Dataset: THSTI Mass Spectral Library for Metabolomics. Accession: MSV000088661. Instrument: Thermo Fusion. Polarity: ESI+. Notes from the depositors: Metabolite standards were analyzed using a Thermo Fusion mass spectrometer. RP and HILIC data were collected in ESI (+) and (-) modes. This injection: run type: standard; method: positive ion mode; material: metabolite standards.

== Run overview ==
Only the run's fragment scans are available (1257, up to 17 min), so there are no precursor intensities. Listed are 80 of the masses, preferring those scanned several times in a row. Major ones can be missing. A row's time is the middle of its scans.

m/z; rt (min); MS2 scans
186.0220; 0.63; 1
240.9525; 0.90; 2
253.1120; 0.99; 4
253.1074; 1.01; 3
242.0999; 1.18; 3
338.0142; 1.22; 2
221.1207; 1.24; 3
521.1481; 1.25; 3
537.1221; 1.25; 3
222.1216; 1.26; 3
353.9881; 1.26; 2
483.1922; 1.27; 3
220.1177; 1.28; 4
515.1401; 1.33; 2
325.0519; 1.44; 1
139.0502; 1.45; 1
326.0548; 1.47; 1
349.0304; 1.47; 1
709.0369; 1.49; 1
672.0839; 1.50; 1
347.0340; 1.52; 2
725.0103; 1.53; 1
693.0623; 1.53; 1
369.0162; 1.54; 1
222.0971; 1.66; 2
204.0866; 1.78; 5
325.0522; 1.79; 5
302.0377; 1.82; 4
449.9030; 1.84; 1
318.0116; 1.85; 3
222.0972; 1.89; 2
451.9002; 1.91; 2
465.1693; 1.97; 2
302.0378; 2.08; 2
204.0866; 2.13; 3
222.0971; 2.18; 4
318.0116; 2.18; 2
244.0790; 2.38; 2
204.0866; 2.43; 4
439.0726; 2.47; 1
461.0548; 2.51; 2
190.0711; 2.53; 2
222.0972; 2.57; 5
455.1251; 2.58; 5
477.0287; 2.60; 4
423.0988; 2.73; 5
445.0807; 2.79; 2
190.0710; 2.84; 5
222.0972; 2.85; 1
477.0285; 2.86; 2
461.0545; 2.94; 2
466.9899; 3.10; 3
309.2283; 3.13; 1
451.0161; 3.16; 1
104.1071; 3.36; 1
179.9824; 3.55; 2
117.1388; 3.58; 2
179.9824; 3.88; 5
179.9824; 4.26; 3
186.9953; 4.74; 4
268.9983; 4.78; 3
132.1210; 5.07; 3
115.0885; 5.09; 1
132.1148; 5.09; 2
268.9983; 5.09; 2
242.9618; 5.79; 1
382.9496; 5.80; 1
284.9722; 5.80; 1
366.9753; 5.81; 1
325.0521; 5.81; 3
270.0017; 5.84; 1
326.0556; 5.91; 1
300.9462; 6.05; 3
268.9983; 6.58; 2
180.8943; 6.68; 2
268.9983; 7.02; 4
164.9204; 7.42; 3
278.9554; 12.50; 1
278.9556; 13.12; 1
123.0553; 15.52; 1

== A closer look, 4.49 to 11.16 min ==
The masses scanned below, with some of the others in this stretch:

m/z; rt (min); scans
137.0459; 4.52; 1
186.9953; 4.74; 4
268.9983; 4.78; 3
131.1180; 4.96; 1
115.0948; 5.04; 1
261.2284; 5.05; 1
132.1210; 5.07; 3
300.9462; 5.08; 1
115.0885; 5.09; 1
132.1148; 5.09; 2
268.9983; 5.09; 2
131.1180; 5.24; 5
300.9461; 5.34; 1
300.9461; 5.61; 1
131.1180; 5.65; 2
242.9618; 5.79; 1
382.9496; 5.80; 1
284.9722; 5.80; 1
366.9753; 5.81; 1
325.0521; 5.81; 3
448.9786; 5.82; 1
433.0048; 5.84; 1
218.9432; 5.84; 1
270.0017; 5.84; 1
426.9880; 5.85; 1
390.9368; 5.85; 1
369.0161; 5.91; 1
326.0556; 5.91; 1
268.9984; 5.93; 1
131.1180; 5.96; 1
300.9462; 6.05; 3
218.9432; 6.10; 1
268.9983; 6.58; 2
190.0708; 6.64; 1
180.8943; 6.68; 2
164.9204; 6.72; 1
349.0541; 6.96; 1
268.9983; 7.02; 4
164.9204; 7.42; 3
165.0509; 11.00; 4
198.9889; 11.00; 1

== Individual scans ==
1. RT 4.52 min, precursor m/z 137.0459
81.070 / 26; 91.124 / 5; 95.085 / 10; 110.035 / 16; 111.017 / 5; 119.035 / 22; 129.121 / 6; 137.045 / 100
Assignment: Best ion formula, uncertain: C5H5N4O+. This spectrum alone may not be enough to confirm it.

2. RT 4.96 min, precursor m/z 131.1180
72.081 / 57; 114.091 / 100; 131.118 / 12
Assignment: C6H15N2O+; most likely C6H14N2O as [M+H]+. No structure assigned. Confidence 0.98.
Chance of each structure for C6H14N2O [M+H]+:
- N-acetylputrescine, CC(=O)NCCCCN 14%
- not listed 86%
Peak formulas, by exact mass:
- m/z 131.118 precursor
- m/z 114.091 C6H12NO+ (loss of NH3)
- m/z 72.081 C4H10N+ (loss of C2H5NO)

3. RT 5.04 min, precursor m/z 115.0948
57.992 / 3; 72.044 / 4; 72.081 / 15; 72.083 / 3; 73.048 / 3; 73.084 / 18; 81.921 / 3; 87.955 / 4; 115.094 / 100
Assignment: The ion is C6H12NO+. The selected precursor is its M+1 isotope peak.

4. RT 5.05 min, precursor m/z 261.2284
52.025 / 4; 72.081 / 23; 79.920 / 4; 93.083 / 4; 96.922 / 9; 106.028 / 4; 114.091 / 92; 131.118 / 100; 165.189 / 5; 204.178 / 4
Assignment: Possibly a dimer of the ion at 131.118. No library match. Formula candidates: C12H29N4O2+, score 0.52. The first would be C12H28N4O2 as [M+H]+. Under C12H29N4O2+: fragments: 131.118 C6H15N2O+, 114.091 C6H12NO+, 106.028 C6H4NO+, 72.081 C4H10N+.

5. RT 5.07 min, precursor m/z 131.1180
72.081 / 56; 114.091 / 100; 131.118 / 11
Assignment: C6H15N2O+; most likely C6H14N2O as [M+H]+. No structure assigned. Confidence 0.98.
Chance of each structure for C6H14N2O [M+H]+:
- N-acetylputrescine, CC(=O)NCCCCN 14%
- not listed 86%
Peak formulas, by exact mass:
- m/z 131.118 precursor
- m/z 114.091 C6H12NO+ (loss of NH3)
- m/z 72.081 C4H10N+ (loss of C2H5NO)

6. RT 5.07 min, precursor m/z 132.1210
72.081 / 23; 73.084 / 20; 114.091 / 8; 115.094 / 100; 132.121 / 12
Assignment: The ion is C6H15N2O+. The selected precursor is its M+1 isotope peak.

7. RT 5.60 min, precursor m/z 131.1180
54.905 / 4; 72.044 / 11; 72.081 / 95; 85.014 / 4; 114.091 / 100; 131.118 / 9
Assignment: N-acetylputrescine, CC(=O)NCCCCN; C6H14N2O, [M+H]+. No standard was run. Confidence 1.00. Likely class: Carboximidic acids and derivatives.
Chance of each structure for C6H14N2O [M+H]+:
- N-acetylputrescine, CC(=O)NCCCCN 100%
- not listed 0%
Peak formulas, by exact mass:
- m/z 131.118 precursor
- m/z 114.091 C6H12NO+ (loss of NH3)
- m/z 72.081 C4H10N+ (piece *CCCCN)
- m/z 72.044 C3H6NO+ (loss of C3H9N)

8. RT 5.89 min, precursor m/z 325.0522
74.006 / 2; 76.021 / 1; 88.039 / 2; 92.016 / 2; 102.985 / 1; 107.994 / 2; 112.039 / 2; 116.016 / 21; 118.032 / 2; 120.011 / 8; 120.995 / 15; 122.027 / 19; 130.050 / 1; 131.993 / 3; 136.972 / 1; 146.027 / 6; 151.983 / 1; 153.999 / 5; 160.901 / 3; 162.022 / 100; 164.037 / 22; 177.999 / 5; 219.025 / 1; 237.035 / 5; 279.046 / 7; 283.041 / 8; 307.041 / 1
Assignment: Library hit: N,N'-Diacetyl-L-cystine; C10H16N2O6S2; [M+H]+; CC(=O)NC(CSSCC(NC(C)=O)C(=O)O)C(=O)O. Compound class: Organic acids and derivatives > Carboxylic acids and derivatives.
Peak formulas, by exact mass:
- m/z 283.041 C8H15N2O5S2+ (loss of C2H2O)
- m/z 279.046 C9H15N2O4S2+ (loss of CH2O2)
- m/z 237.035 C7H13N2O3S2+ (loss of C3H4O3)
- m/z 177.999 C5H8NO2S2+
- m/z 164.037 C5H10NO3S+ (piece *SCC(NC(C)=O)C(=O)O)
- m/z 162.022 C5H8NO3S+ (piece *SCC(NC(C)=O)C(=O)O)
- m/z 153.999 C3H8NO2S2+
- m/z 146.027 C5H8NO2S+
- m/z 122.027 C3H8NO2S+
- m/z 120.995 C3H5O3S+
- m/z 120.011 C3H6NO2S+
- m/z 116.016 C4H6NOS+
- m/z 92.016 C2H6NOS+
- m/z 76.021 C2H6NS+
- m/z 74.006 C2H4NS+

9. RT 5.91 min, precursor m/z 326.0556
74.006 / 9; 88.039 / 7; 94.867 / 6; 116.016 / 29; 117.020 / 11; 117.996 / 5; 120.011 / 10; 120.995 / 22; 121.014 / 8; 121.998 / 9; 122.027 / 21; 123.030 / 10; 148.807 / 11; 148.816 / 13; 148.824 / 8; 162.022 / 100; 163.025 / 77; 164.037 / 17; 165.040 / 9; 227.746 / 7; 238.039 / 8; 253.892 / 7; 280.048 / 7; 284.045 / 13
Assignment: [M+H]+ of C10H16N2O6S2, probably N,N'-Diacetyl-L-cystine, CC(=O)NC(CSSCC(NC(C)=O)C(=O)O)C(=O)O. Confidence 0.85. Likely class: Carboxylic acids and derivatives. The selected precursor is its M+1 isotope peak.

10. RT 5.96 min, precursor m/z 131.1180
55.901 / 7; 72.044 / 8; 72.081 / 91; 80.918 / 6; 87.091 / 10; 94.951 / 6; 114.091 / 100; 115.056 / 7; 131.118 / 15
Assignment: N-acetylputrescine, CC(=O)NCCCCN; C6H14N2O, [M+H]+. No standard was run. Confidence 0.98. Likely class: Carboximidic acids and derivatives.
Chance of each structure for C6H14N2O [M+H]+:
- N-acetylputrescine, CC(=O)NCCCCN 98%
- not listed 2%
Peak formulas, by exact mass:
- m/z 131.118 precursor
- m/z 114.091 C6H12NO+ (loss of NH3)
- m/z 87.091 C4H11N2+ (loss of C2H4O)
- m/z 72.081 C4H10N+ (piece *CCCCN)
- m/z 72.044 C3H6NO+ (loss of C3H9N)

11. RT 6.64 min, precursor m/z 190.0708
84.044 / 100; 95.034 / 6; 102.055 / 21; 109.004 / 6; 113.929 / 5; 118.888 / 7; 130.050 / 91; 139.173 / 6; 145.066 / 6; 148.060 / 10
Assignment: Likely N-acetyl-dl-glutamic acid, CC(=O)NC(CCC(=O)O)C(=O)O or a close isomer (C7H11NO5, [M+H]+). Confidence 0.73. Likely class: Carboxylic acids and derivatives.
Chance of each structure for C7H11NO5 [M+H]+:
- N-acetyl-dl-glutamic acid, CC(=O)NC(CCC(=O)O)C(=O)O 43%
- not listed 57%
Peak formulas, by exact mass:
- m/z 148.060 C5H10NO4+ (loss of C2H2O)
- m/z 130.050 C5H8NO3+ (loss of C2H4O2)
- m/z 102.055 C4H8NO2+ (loss of C3H4O3)
- m/z 95.034 C2H7O4+ (loss of C5H5NO)
- m/z 84.044 C4H6NO+

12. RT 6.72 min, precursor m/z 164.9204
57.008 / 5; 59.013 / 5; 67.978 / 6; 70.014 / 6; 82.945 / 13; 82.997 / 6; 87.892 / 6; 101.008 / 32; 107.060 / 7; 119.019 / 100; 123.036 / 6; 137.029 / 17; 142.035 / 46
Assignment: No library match. No formula scored well.

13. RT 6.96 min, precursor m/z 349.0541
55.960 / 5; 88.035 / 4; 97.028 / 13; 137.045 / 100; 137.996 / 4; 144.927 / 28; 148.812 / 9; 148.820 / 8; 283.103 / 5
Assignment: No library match. Formula candidates: C10H14N4O8P+, score 0.15. Low-mass fragments fit 137.045 C5H5N4O+, 97.028 C5H5O2+.

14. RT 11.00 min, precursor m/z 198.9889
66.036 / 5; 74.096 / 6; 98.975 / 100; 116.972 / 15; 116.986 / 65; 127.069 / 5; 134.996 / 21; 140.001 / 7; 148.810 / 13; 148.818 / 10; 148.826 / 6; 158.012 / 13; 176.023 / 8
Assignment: Likely calcium adduct ion: CaC4H8O5Na+. Confidence 0.61.

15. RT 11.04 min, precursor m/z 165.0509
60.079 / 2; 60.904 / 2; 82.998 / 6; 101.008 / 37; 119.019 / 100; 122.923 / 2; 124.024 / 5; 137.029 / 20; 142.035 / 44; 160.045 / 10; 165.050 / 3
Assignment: Likely magnesium adduct ion: MgC6H9N2O2+. Confidence 0.76.

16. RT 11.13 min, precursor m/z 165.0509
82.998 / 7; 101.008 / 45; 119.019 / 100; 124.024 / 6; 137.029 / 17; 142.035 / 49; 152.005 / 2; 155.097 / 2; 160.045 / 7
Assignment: Likely magnesium adduct ion: MgC6H9N2O2+. Confidence 0.76.

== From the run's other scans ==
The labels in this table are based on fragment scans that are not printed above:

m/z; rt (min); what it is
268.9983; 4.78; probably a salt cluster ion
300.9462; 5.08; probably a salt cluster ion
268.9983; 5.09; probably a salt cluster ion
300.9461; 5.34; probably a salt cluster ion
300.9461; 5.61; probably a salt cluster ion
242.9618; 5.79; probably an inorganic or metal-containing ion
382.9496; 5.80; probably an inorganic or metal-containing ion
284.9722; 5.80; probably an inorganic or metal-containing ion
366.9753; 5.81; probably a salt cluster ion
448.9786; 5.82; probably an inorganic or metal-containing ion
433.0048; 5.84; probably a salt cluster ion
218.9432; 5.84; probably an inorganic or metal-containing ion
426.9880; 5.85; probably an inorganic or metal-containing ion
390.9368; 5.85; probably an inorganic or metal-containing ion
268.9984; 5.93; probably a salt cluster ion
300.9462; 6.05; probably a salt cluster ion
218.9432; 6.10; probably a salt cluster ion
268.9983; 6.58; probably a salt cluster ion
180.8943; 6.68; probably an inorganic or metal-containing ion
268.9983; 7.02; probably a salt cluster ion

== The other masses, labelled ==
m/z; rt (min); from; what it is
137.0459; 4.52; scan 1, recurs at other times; tentatively C5H5N4O+ (perhaps background, or a peak's tail)
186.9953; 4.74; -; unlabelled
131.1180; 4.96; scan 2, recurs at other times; probably C6H14N2O [M+H]+ (perhaps background, or a peak's tail)
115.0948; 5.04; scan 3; perhaps an isotope peak of C6H12NO+
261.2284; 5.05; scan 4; unlabelled
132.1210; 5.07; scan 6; perhaps an isotope peak of C6H15N2O+
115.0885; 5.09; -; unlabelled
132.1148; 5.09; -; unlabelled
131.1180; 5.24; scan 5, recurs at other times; probably C6H14N2O [M+H]+ (perhaps background, or a peak's tail)
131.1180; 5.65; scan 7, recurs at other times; N-acetylputrescine, C6H14N2O [M+H]+ (perhaps background, or a peak's tail)
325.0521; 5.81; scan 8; putatively N,N'-Diacetyl-L-cystine, C10H16N2O6S2 [M+H]+
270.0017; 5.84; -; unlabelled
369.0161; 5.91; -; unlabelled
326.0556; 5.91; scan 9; perhaps an isotope peak of C10H17N2O6S2+
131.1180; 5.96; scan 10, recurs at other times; N-acetylputrescine, C6H14N2O [M+H]+ (perhaps background, or a peak's tail)
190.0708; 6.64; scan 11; likely N-acetyl-dl-glutamic acid or an isomer, C7H11NO5 [M+H]+
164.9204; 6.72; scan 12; unlabelled
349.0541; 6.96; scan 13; unlabelled
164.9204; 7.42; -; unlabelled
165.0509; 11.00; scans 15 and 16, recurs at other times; probably a magnesium adduct ion (perhaps background, or a peak's tail)
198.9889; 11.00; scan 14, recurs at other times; probably a calcium adduct ion (perhaps background, or a peak's tail)